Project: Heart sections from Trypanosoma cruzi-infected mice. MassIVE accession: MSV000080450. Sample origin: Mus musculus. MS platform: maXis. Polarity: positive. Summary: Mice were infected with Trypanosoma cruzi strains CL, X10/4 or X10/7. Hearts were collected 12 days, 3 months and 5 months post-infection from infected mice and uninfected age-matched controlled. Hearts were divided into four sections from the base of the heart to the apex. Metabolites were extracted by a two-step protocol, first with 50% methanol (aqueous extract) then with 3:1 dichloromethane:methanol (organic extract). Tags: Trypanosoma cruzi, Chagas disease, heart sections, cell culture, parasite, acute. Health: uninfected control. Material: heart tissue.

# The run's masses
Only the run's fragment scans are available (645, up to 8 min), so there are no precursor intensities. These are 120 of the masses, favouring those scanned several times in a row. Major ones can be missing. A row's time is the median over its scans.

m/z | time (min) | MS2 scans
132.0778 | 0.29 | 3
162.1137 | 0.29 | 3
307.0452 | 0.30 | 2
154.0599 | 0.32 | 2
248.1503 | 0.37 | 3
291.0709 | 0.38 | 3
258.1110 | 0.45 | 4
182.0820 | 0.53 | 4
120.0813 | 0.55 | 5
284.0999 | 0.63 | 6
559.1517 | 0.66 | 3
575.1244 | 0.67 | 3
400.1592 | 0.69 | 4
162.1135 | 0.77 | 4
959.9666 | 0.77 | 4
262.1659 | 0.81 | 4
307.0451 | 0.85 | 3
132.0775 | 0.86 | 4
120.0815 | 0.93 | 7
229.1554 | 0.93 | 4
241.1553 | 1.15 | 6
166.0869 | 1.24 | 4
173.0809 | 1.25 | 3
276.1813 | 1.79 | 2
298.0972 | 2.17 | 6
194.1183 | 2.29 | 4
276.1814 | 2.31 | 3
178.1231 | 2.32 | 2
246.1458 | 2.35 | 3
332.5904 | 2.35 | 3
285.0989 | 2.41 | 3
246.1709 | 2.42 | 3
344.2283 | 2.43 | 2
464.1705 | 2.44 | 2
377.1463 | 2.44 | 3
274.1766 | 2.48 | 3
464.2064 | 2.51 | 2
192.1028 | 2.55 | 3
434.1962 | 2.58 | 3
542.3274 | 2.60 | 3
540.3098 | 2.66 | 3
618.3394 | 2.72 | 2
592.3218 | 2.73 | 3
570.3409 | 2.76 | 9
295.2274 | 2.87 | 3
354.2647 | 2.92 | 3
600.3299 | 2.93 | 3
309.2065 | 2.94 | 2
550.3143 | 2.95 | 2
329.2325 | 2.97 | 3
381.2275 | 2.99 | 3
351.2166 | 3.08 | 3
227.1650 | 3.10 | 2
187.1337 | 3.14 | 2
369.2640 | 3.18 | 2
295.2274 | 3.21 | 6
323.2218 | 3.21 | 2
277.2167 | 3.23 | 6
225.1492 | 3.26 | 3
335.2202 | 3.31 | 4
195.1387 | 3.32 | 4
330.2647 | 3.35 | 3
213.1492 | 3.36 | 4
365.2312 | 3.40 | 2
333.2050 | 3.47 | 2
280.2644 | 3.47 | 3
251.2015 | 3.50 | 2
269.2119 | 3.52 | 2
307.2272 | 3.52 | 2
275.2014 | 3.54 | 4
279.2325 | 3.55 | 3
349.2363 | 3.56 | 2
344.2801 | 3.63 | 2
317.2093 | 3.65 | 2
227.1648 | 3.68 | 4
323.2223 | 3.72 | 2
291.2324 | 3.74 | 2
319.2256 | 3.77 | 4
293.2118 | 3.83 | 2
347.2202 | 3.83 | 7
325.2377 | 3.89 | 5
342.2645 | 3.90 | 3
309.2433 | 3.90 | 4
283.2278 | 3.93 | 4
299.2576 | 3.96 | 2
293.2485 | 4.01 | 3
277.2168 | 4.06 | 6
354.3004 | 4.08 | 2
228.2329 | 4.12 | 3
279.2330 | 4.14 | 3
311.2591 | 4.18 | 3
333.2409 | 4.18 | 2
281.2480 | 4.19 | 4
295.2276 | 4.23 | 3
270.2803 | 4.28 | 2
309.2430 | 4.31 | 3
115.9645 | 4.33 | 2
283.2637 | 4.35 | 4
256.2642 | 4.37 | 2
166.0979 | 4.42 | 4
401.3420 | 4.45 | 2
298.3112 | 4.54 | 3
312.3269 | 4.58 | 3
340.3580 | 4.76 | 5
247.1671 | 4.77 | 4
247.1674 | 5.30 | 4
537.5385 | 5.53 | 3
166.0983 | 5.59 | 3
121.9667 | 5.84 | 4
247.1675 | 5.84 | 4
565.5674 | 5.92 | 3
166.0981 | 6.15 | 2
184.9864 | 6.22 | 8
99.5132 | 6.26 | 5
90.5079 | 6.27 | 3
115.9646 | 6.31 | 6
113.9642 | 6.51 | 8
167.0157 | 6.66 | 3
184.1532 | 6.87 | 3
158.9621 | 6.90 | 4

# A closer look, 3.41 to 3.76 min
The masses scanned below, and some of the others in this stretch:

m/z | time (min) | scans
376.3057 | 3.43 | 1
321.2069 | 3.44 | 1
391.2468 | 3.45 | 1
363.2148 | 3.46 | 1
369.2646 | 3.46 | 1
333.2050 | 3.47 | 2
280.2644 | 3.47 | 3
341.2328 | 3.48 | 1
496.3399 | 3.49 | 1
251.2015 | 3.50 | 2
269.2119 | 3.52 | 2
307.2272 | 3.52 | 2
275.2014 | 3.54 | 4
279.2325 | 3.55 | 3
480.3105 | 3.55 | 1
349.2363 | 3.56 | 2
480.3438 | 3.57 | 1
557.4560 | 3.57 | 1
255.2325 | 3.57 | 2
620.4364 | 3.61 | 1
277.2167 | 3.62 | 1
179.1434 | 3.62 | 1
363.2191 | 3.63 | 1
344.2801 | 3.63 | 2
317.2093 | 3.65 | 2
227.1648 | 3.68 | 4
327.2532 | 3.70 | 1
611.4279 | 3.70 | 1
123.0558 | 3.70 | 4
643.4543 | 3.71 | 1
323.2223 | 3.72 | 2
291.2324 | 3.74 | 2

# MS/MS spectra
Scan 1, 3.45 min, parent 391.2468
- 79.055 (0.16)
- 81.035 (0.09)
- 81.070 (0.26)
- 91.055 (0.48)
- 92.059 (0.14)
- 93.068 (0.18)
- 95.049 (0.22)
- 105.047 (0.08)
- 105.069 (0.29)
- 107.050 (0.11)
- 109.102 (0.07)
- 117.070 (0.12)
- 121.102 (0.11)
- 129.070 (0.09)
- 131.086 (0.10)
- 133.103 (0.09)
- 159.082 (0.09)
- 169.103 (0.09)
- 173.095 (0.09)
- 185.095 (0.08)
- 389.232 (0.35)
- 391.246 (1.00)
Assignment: C21H36NaO5+; most likely C21H36O5 as [M+Na]+. No structure assigned. This ion alone may not settle the call. Estimated probability 0.80.
Annotated peaks: m/z 79.055 C6H7+; m/z 81.035 C5H5O+; m/z 81.070 C6H9+; m/z 91.055 C7H7+; m/z 95.049 C6H7O+; m/z 105.069 C8H9+; m/z 107.050 C7H7O+; m/z 109.102 C8H13+; m/z 117.070 C9H9+; m/z 121.102 C9H13+; m/z 129.070 C10H9+; m/z 131.086 C10H11+; m/z 159.082 C11H11O+; m/z 169.103 C13H13+; m/z 391.246 C21H36NaO5+ (precursor)

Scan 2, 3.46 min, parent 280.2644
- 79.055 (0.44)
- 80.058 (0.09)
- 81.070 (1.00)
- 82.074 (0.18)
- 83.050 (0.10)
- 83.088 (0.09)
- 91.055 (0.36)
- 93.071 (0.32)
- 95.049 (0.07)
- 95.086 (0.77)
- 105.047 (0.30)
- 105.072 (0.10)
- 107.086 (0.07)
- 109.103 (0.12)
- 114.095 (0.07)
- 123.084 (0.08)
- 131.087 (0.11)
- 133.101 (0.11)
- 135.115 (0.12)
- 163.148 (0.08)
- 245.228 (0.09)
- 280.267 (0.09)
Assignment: The ion is C18H34NO+. Estimated probability 0.99.
Annotated peaks: m/z 79.055 C6H7+; m/z 81.070 C6H9+; m/z 83.050 C5H7O+; m/z 91.055 C7H7+; m/z 93.071 C7H9+; m/z 95.049 C6H7O+; m/z 95.086 C7H11+; m/z 107.086 C8H11+; m/z 109.103 C8H13+; m/z 133.101 C10H13+; m/z 135.115 C10H15+; m/z 163.148 C12H19+; m/z 245.228 C18H29+; m/z 280.267 C18H34NO+ (precursor)

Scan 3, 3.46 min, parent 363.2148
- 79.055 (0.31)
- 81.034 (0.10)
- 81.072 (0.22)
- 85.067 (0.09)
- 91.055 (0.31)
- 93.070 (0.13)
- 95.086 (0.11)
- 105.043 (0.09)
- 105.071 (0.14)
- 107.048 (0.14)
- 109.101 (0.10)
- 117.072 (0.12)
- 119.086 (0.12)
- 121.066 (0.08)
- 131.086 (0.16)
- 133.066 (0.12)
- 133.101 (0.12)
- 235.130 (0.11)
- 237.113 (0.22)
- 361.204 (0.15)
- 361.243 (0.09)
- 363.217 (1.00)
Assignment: Best ion formula, uncertain: C19H32NaO5+. This ion alone may not settle the call. Estimated probability 0.85.
Annotated peaks: m/z 79.055 C6H7+; m/z 81.034 C5H5O+; m/z 81.072 C6H9+; m/z 91.055 C7H7+; m/z 93.070 C7H9+; m/z 95.086 C7H11+; m/z 105.071 C8H9+; m/z 109.101 C8H13+; m/z 119.086 C9H11+; m/z 121.066 C8H9O+; m/z 131.086 C10H11+; m/z 133.066 C9H9O+; m/z 133.101 C10H13+; m/z 235.130 C12H20NaO3+; m/z 237.113 C13H17O4+; m/z 363.217 C19H32NaO5+ (precursor)

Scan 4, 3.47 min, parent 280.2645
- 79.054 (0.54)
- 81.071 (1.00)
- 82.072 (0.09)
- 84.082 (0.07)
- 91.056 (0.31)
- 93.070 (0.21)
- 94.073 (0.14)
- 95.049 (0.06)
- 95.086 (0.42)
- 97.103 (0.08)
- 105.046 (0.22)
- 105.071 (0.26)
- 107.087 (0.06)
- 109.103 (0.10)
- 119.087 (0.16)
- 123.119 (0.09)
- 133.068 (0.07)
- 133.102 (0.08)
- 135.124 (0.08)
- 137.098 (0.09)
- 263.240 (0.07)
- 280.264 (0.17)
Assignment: The ion is C18H34NO+. Estimated probability 0.99.
Annotated peaks: m/z 79.054 C6H7+; m/z 81.071 C6H9+; m/z 84.082 C5H10N+; m/z 93.070 C7H9+; m/z 95.049 C6H7O+; m/z 95.086 C7H11+; m/z 97.103 C7H13+; m/z 105.071 C8H9+; m/z 107.087 C8H11+; m/z 109.103 C8H13+; m/z 119.087 C9H11+; m/z 133.102 C10H13+; m/z 263.240 C18H31O+; m/z 280.264 C18H34NO+ (precursor)

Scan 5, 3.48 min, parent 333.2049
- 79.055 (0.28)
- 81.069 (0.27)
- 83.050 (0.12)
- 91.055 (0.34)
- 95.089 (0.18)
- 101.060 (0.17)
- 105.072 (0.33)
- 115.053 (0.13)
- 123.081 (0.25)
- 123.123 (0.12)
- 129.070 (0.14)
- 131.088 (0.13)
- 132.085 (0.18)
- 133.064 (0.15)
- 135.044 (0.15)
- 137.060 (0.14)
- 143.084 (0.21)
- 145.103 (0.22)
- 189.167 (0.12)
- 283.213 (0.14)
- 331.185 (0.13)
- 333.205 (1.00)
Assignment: C20H29O4+; most likely C20H28O4 as [M+H]+. No structure assigned. Estimated probability 0.73.
Annotated peaks: m/z 79.055 C6H7+; m/z 81.069 C6H9+; m/z 83.050 C5H7O+; m/z 91.055 C7H7+; m/z 101.060 C5H9O2+; m/z 115.053 C9H7+; m/z 123.081 C8H11O+; m/z 129.070 C10H9+; m/z 133.064 C9H9O+; m/z 135.044 C8H7O2+; m/z 137.060 C8H9O2+; m/z 333.205 C20H29O4+ (precursor)

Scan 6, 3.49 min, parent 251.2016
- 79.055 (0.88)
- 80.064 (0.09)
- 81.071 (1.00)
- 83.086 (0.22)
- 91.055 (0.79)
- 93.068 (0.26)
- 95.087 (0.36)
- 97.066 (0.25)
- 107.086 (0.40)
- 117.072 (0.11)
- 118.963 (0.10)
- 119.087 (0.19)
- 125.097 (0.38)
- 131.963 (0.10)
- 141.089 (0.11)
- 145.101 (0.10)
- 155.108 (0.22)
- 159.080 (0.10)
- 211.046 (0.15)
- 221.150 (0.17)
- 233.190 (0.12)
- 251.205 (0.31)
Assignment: The ion is C16H27O2+. Estimated probability 0.98.
Annotated peaks: m/z 79.055 C6H7+; m/z 81.071 C6H9+; m/z 83.086 C6H11+; m/z 91.055 C7H7+; m/z 93.068 C7H9+; m/z 95.087 C7H11+; m/z 97.066 C6H9O+; m/z 107.086 C8H11+; m/z 119.087 C9H11+; m/z 125.097 C8H13O+; m/z 155.108 C9H15O2+; m/z 233.190 C16H25O+

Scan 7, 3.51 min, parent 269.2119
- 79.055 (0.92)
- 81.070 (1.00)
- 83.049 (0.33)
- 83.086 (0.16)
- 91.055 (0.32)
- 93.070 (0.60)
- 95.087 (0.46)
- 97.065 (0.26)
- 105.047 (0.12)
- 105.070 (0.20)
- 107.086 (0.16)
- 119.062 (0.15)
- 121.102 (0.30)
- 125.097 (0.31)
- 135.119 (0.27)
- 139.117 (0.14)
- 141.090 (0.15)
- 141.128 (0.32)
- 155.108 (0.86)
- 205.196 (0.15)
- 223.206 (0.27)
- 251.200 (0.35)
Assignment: The ion is C16H29O3+. Estimated probability 0.99.
Annotated peaks: m/z 79.055 C6H7+; m/z 81.070 C6H9+; m/z 83.049 C5H7O+; m/z 83.086 C6H11+; m/z 91.055 C7H7+; m/z 93.070 C7H9+; m/z 95.087 C7H11+; m/z 97.065 C6H9O+; m/z 105.070 C8H9+; m/z 107.086 C8H11+; m/z 121.102 C9H13+; m/z 125.097 C8H13O+; m/z 141.090 C8H13O2+; m/z 141.128 C9H17O+; m/z 155.108 C9H15O2+; m/z 205.196 C15H25+; m/z 223.206 C15H27O+; m/z 251.200 C16H27O2+

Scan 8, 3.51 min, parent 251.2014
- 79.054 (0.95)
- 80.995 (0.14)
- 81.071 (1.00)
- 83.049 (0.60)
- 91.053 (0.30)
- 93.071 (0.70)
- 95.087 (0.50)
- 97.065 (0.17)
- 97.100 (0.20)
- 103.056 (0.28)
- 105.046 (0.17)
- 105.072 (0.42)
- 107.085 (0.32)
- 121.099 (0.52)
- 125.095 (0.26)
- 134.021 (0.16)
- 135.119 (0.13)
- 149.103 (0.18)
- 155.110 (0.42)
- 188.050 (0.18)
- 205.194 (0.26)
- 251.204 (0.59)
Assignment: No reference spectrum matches. No confident formula. Precursor loses CH2O2 to 205.194. Fragments with one fitting formula: 97.100 C7H13+, 93.071 C7H9+, 81.071 C6H9+.

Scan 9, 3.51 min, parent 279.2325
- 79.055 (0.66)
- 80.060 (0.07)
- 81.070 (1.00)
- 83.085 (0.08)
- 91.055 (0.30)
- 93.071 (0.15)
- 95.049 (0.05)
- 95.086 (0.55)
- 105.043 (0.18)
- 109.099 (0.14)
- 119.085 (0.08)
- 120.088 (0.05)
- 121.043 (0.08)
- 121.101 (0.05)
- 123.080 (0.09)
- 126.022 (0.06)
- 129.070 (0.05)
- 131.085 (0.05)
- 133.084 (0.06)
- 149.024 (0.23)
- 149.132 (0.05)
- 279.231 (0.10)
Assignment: The ion is C18H31O2+. Estimated probability 1.00.
Annotated peaks: m/z 79.055 C6H7+; m/z 81.070 C6H9+; m/z 83.085 C6H11+; m/z 91.055 C7H7+; m/z 93.071 C7H9+; m/z 95.049 C6H7O+; m/z 95.086 C7H11+; m/z 119.085 C9H11+; m/z 121.101 C9H13+; m/z 123.080 C8H11O+; m/z 129.070 C10H9+; m/z 131.085 C10H11+; m/z 149.132 C11H17+; m/z 279.231 C18H31O2+ (precursor)

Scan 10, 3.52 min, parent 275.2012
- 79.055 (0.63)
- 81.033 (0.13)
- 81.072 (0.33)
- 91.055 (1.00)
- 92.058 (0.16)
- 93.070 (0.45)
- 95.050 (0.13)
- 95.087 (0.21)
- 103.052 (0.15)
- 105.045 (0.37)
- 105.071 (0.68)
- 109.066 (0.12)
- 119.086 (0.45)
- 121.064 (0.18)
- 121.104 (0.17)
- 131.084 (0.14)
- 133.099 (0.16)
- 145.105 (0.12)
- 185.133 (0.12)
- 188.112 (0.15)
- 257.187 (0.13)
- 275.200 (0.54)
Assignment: The ion is C18H27O2+. Estimated probability 1.00.
Annotated peaks: m/z 79.055 C6H7+; m/z 81.033 C5H5O+; m/z 91.055 C7H7+; m/z 93.070 C7H9+; m/z 95.050 C6H7O+; m/z 95.087 C7H11+; m/z 105.071 C8H9+; m/z 109.066 C7H9O+; m/z 119.086 C9H11+; m/z 121.064 C8H9O+; m/z 185.133 C14H17+; m/z 275.200 C18H27O2+ (precursor)
Possible structures for C18H26O2 [M+H]+ (probability): Nandrolone, CC12CCC3C4CCC(=O)C=C4CCC3C1CCC2O (0.29); CC12CC3CCC4=CC(=O)CCC4C3CC1CCC2O (0.03); something else (0.68)

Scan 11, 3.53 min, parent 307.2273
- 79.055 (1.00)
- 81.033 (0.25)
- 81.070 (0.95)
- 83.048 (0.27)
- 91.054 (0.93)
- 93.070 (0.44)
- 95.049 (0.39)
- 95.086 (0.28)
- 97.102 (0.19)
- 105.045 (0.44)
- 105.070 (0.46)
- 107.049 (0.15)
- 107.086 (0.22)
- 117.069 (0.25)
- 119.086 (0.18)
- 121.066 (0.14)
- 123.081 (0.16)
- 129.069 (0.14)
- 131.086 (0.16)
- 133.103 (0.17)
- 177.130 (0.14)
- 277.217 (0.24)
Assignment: The ion is C19H31O3+. Estimated probability 1.00.
Annotated peaks: m/z 79.055 C6H7+; m/z 81.033 C5H5O+; m/z 81.070 C6H9+; m/z 83.048 C5H7O+; m/z 91.054 C7H7+; m/z 93.070 C7H9+; m/z 95.049 C6H7O+; m/z 95.086 C7H11+; m/z 97.102 C7H13+; m/z 105.070 C8H9+; m/z 107.049 C7H7O+; m/z 107.086 C8H11+; m/z 117.069 C9H9+; m/z 119.086 C9H11+; m/z 121.066 C8H9O+; m/z 123.081 C8H11O+; m/z 129.069 C10H9+; m/z 131.086 C10H11+; m/z 133.103 C10H13+; m/z 277.217 C18H29O2+

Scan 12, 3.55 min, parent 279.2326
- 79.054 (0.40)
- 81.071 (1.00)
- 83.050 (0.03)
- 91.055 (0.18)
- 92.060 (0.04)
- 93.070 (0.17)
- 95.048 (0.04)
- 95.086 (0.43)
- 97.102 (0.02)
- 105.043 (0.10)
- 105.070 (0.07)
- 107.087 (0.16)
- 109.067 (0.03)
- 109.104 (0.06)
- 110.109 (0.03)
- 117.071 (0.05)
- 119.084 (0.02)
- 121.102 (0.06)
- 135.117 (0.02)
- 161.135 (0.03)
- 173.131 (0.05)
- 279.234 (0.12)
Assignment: The ion is C18H31O2+. Estimated probability 1.00.
Annotated peaks: m/z 79.054 C6H7+; m/z 81.071 C6H9+; m/z 91.055 C7H7+; m/z 93.070 C7H9+; m/z 95.086 C7H11+; m/z 105.070 C8H9+; m/z 107.087 C8H11+; m/z 117.071 C9H9+; m/z 121.102 C9H13+; m/z 279.234 C18H31O2+ (precursor)

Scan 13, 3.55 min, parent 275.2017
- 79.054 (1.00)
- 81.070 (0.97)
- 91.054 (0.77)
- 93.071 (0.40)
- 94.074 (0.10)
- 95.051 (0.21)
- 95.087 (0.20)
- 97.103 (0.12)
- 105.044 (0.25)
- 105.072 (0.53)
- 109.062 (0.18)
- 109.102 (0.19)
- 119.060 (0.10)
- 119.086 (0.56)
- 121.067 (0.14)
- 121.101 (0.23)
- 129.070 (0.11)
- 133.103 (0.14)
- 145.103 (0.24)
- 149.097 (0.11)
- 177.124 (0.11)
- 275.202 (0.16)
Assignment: The ion is C18H27O2+. Estimated probability 0.99.
Annotated peaks: m/z 79.054 C6H7+; m/z 81.070 C6H9+; m/z 91.054 C7H7+; m/z 93.071 C7H9+; m/z 95.051 C6H7O+; m/z 95.087 C7H11+; m/z 109.102 C8H13+; m/z 119.086 C9H11+; m/z 121.101 C9H13+; m/z 129.070 C10H9+; m/z 133.103 C10H13+; m/z 149.097 C10H13O+; m/z 275.202 C18H27O2+ (precursor)

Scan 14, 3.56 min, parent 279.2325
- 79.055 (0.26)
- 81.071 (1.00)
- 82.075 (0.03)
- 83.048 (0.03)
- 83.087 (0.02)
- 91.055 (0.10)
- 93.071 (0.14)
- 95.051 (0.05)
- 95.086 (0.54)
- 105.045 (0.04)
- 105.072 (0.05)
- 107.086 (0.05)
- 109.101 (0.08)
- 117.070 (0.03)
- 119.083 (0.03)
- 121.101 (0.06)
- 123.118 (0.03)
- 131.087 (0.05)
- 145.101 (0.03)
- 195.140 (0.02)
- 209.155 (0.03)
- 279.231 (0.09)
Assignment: Probably FA 18:3, C18H30O2, as [M+H]+. Estimated probability 0.81.
Annotated peaks: m/z 79.055 C6H7+; m/z 81.071 C6H9+; m/z 91.055 C7H7+; m/z 93.071 C7H9+; m/z 95.051 C6H7O+; m/z 95.086 C7H11+; m/z 105.072 C8H9+; m/z 107.086 C8H11+; m/z 109.101 C8H13+; m/z 121.101 C9H13+; m/z 131.087 C10H11+; m/z 279.231 C18H31O2+ (precursor)

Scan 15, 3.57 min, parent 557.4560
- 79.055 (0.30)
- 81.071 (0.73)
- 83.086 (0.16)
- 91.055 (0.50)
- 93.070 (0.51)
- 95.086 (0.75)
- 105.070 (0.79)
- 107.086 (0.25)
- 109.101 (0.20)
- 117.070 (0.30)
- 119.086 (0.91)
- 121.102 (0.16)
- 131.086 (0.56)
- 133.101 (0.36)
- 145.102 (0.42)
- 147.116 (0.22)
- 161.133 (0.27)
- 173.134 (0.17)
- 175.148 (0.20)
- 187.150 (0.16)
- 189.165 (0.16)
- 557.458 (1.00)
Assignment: Comes out with scan 14, and together they fit one molecule, C18H30O2, as [M+H]+ there and [2M+H]+ here. That would make the ion C36H61O4+.
Annotated peaks: m/z 79.055 C6H7+; m/z 81.071 C6H9+; m/z 83.086 C6H11+; m/z 91.055 C7H7+; m/z 93.070 C7H9+; m/z 95.086 C7H11+; m/z 105.070 C8H9+; m/z 107.086 C8H11+; m/z 109.101 C8H13+; m/z 117.070 C9H9+; m/z 119.086 C9H11+; m/z 121.102 C9H13+; m/z 131.086 C10H11+; m/z 133.101 C10H13+; m/z 145.102 C11H13+; m/z 147.116 C11H15+; m/z 161.133 C12H17+; m/z 173.134 C13H17+; m/z 175.148 C13H19+; m/z 187.150 C14H19+; m/z 189.165 C14H21+; m/z 557.458 C36H61O4+ (precursor)

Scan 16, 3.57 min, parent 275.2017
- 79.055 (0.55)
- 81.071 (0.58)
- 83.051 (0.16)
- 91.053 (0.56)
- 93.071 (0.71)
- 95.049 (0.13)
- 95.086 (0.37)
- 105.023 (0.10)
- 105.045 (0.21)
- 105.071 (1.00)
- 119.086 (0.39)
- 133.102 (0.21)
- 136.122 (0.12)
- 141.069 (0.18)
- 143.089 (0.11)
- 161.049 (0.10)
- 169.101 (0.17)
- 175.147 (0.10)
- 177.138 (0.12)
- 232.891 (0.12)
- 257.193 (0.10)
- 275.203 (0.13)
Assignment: The ion is C18H27O2+. Estimated probability 1.00.
Annotated peaks: m/z 79.055 C6H7+; m/z 81.071 C6H9+; m/z 93.071 C7H9+; m/z 95.049 C6H7O+; m/z 95.086 C7H11+; m/z 105.071 C8H9+; m/z 119.086 C9H11+; m/z 133.102 C10H13+; m/z 141.069 C11H9+; m/z 175.147 C13H19+; m/z 275.203 C18H27O2+ (precursor)
Possible structures for C18H26O2 [M+H]+ (probability): Nandrolone, CC12CCC3C4CCC(=O)C=C4CCC3C1CCC2O (0.30); CC12CCCC1C1CCC3=CC(=O)CCC3(O)C1CC2 (0.05); something else (0.65)

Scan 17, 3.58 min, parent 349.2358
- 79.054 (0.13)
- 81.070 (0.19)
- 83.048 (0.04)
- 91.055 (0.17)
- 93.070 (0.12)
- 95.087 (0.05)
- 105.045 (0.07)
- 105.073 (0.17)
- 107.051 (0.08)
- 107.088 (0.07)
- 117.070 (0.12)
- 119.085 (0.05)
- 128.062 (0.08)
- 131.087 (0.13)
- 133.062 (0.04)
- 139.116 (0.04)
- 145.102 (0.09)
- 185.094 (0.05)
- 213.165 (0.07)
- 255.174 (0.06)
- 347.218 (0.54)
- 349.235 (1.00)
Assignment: C19H34NaO4+; most likely C19H34O4 as [M+Na]+. No structure assigned. This ion alone may not settle the call. Estimated probability 0.85.
Annotated peaks: m/z 79.054 C6H7+; m/z 81.070 C6H9+; m/z 91.055 C7H7+; m/z 93.070 C7H9+; m/z 95.087 C7H11+; m/z 117.070 C9H9+; m/z 119.085 C9H11+; m/z 131.087 C10H11+; m/z 133.062 C7H10NaO+; m/z 145.102 C11H13+; m/z 213.165 C16H21+; m/z 349.235 C19H34NaO4+ (precursor)

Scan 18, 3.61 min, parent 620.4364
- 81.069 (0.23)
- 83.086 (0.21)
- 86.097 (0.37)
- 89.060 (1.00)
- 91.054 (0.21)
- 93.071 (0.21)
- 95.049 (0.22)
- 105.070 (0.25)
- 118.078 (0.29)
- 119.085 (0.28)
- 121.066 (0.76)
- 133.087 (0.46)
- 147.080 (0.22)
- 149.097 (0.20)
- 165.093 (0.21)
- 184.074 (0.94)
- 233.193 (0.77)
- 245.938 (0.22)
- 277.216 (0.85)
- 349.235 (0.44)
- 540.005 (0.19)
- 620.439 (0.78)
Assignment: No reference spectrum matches. Ranked ion formulas (unconfirmed): C32H62NO10+ 0.66. Assuming C32H62NO10+: assigned ions: 277.216 C18H29O2+, 233.193 C16H25O+, 165.093 C10H13O2+, 149.097 C10H13O+, 147.080 C10H11O+, 133.087 C6H13O3+, 121.066 C8H9O+, 119.085 C9H11+, 105.070 C8H9+, 95.049 C6H7O+, 93.071 C7H9+, 91.054 C7H7+, 89.060 C4H9O2+, 83.086 C6H11+, 81.069 C6H9+.

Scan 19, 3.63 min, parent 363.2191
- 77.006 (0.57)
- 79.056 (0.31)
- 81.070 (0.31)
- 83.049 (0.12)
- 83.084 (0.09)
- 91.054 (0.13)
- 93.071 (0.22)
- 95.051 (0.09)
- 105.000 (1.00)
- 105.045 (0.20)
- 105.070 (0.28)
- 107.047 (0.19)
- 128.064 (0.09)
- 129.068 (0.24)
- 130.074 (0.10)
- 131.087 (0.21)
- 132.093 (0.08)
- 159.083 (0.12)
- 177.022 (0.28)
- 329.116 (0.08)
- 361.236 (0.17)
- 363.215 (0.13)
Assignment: C18H35O5S+; most likely C18H34O5S as [M+H]+. No structure assigned. Estimated probability 0.80. Likely class: Carboxylic acids and derivatives. A better scan would help confirm this.
Annotated peaks: m/z 77.006 C2H5OS+; m/z 81.070 C6H9+; m/z 83.049 C5H7O+; m/z 83.084 C6H11+; m/z 91.054 C7H7+; m/z 93.071 C7H9+; m/z 95.051 C6H7O+; m/z 105.000 C3H5O2S+; m/z 105.070 C8H9+; m/z 131.087 C10H11+; m/z 159.083 C8H15OS+; m/z 177.022 C6H9O4S+

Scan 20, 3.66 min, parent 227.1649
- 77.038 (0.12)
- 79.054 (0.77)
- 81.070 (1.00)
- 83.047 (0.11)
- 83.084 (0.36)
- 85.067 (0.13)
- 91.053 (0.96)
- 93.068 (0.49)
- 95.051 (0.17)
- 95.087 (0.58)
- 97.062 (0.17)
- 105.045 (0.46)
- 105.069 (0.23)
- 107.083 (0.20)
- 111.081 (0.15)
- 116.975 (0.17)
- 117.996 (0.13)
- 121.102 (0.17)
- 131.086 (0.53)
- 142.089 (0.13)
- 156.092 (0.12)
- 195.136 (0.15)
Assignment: The ion is C13H23O3+. Estimated probability 0.98.
Annotated peaks: m/z 77.038 C6H5+; m/z 79.054 C6H7+; m/z 81.070 C6H9+; m/z 83.084 C6H11+; m/z 91.053 C7H7+; m/z 95.051 C6H7O+; m/z 95.087 C7H11+; m/z 105.069 C8H9+; m/z 111.081 C7H11O+; m/z 121.102 C9H13+; m/z 131.086 C10H11+; m/z 195.136 C12H19O2+

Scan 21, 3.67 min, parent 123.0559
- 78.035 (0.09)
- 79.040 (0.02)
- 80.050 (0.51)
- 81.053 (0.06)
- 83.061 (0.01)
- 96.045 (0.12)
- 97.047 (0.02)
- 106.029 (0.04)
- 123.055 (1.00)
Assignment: Nicotinamide, NC(=O)c1cccnc1; C6H6N2O, [M+H]+. No standard was run. Estimated probability 0.91. Likely class: Pyridines and derivatives.
Annotated peaks: m/z 78.035 C5H4N+; m/z 80.050 C5H6N+; m/z 96.045 C5H6NO+; m/z 106.029 C6H4NO+; m/z 123.055 C6H7N2O+ (precursor)
Possible structures for C6H6N2O [M+H]+ (probability): Nicotinamide, NC(=O)c1cccnc1 (0.91); something else (0.09)

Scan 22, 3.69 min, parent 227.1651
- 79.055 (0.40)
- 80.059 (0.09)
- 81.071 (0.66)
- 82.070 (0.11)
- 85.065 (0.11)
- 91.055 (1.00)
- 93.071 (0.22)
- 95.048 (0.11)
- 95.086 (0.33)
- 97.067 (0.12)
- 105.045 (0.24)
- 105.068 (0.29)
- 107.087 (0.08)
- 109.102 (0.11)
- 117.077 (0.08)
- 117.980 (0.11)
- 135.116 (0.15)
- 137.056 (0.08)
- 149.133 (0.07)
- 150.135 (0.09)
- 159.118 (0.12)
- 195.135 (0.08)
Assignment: Best ion formula, uncertain: C13H23O3+. Estimated probability 0.85.
Annotated peaks: m/z 79.055 C6H7+; m/z 81.071 C6H9+; m/z 85.065 C5H9O+; m/z 91.055 C7H7+; m/z 93.071 C7H9+; m/z 95.086 C7H11+; m/z 97.067 C6H9O+; m/z 107.087 C8H11+; m/z 109.102 C8H13+; m/z 135.116 C10H15+; m/z 149.133 C11H17+; m/z 159.118 C12H15+

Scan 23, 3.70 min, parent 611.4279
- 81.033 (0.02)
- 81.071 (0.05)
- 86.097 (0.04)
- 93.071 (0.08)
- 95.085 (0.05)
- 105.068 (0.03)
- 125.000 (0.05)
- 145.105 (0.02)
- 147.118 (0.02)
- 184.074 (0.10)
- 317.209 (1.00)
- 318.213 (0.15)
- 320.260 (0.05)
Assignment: Best ion formula, uncertain: C36H60NaO6+. Estimated probability 0.55.
Annotated peaks: m/z 81.071 C6H9+; m/z 93.071 C7H9+

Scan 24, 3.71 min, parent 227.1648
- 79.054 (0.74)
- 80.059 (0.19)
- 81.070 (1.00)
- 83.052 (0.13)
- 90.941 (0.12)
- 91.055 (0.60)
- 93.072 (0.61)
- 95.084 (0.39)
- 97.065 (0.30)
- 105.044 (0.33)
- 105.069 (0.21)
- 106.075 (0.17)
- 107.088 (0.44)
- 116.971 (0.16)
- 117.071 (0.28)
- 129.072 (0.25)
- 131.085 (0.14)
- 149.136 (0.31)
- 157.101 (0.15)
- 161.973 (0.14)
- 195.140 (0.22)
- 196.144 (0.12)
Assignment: The ion is C13H23O3+. Estimated probability 0.98.
Annotated peaks: m/z 79.054 C6H7+; m/z 81.070 C6H9+; m/z 91.055 C7H7+; m/z 93.072 C7H9+; m/z 95.084 C7H11+; m/z 97.065 C6H9O+; m/z 105.069 C8H9+; m/z 117.071 C9H9+; m/z 131.085 C10H11+; m/z 157.101 C12H13+

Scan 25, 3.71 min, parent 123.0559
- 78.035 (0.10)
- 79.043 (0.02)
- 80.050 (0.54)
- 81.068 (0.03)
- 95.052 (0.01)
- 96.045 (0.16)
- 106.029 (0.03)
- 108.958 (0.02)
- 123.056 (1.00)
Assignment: Likely Nicotinamide, NC(=O)c1cccnc1 (C6H6N2O, [M+H]+). Estimated probability 0.90. Likely class: Pyridines and derivatives.
Annotated peaks: m/z 78.035 C5H4N+; m/z 80.050 C5H6N+; m/z 96.045 C5H6NO+; m/z 106.029 C6H4NO+; m/z 123.056 C6H7N2O+ (precursor)
Possible structures for C6H6N2O [M+H]+ (probability): Nicotinamide, NC(=O)c1cccnc1 (0.90); something else (0.10)

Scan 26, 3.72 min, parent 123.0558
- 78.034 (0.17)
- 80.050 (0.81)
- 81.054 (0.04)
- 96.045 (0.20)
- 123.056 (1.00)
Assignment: Nicotinamide, NC(=O)c1cccnc1; C6H6N2O, [M+H]+. No standard was run. Estimated probability 0.90. Likely class: Pyridines and derivatives.
Annotated peaks: m/z 78.034 C5H4N+; m/z 80.050 C5H6N+; m/z 96.045 C5H6NO+; m/z 123.056 C6H7N2O+ (precursor)
Possible structures for C6H6N2O [M+H]+ (probability): Nicotinamide, NC(=O)c1cccnc1 (0.90); something else (0.10)

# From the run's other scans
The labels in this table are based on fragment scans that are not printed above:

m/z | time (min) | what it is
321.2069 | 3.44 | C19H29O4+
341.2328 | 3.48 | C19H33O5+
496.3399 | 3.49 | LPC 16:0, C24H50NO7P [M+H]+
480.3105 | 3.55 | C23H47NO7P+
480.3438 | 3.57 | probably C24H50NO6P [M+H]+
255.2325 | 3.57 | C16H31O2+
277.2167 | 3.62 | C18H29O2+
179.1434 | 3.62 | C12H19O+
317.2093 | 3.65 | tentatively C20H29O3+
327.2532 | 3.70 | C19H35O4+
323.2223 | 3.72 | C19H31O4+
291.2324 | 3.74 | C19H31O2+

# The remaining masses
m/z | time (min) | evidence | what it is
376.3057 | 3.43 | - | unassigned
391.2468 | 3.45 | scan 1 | probably C21H36O5 [M+Na]+
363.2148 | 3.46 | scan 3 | tentatively C19H32NaO5+
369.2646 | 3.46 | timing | probably [M+H]+ of the molecule that gives 391.2468 (C21H36O5)
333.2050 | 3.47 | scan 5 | probably C20H28O4 [M+H]+
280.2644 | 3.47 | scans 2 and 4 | C18H34NO+
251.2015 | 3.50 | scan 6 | C16H27O2+
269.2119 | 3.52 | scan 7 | C16H29O3+
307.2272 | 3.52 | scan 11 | C19H31O3+
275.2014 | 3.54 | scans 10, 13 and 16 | C18H27O2+
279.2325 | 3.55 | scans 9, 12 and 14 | likely FA 18:3, C18H30O2 [M+H]+
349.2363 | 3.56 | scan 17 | probably C19H34O4 [M+Na]+
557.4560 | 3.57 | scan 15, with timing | probably [2M+H]+ of the molecule that gives 279.2325 (likely FA 18:3)
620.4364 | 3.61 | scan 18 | unassigned
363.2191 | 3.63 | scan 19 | probably C18H34O5S [M+H]+
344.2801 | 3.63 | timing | probably [M+NH4]+ of the molecule that gives 349.2363 (C19H34O4)
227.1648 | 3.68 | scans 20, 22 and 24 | C13H23O3+
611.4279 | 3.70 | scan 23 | tentatively C36H60NaO6+
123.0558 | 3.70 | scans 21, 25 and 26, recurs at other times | Nicotinamide, C6H6N2O [M+H]+ (perhaps background, or a peak's tail)
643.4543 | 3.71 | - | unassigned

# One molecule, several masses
- At 3.45 min, 2 masses probably come from one molecule, C21H36O5: 391.2468 [M+Na]+ and 369.2646 [M+H]+.
- At 3.55 min, 2 masses probably come from one molecule, likely FA 18:3 (C18H30O2): 279.2325 [M+H]+ and 557.4560 [2M+H]+.
- At 3.56 min, 2 masses probably come from one molecule, C19H34O4: 349.2363 [M+Na]+ and 344.2801 [M+NH4]+.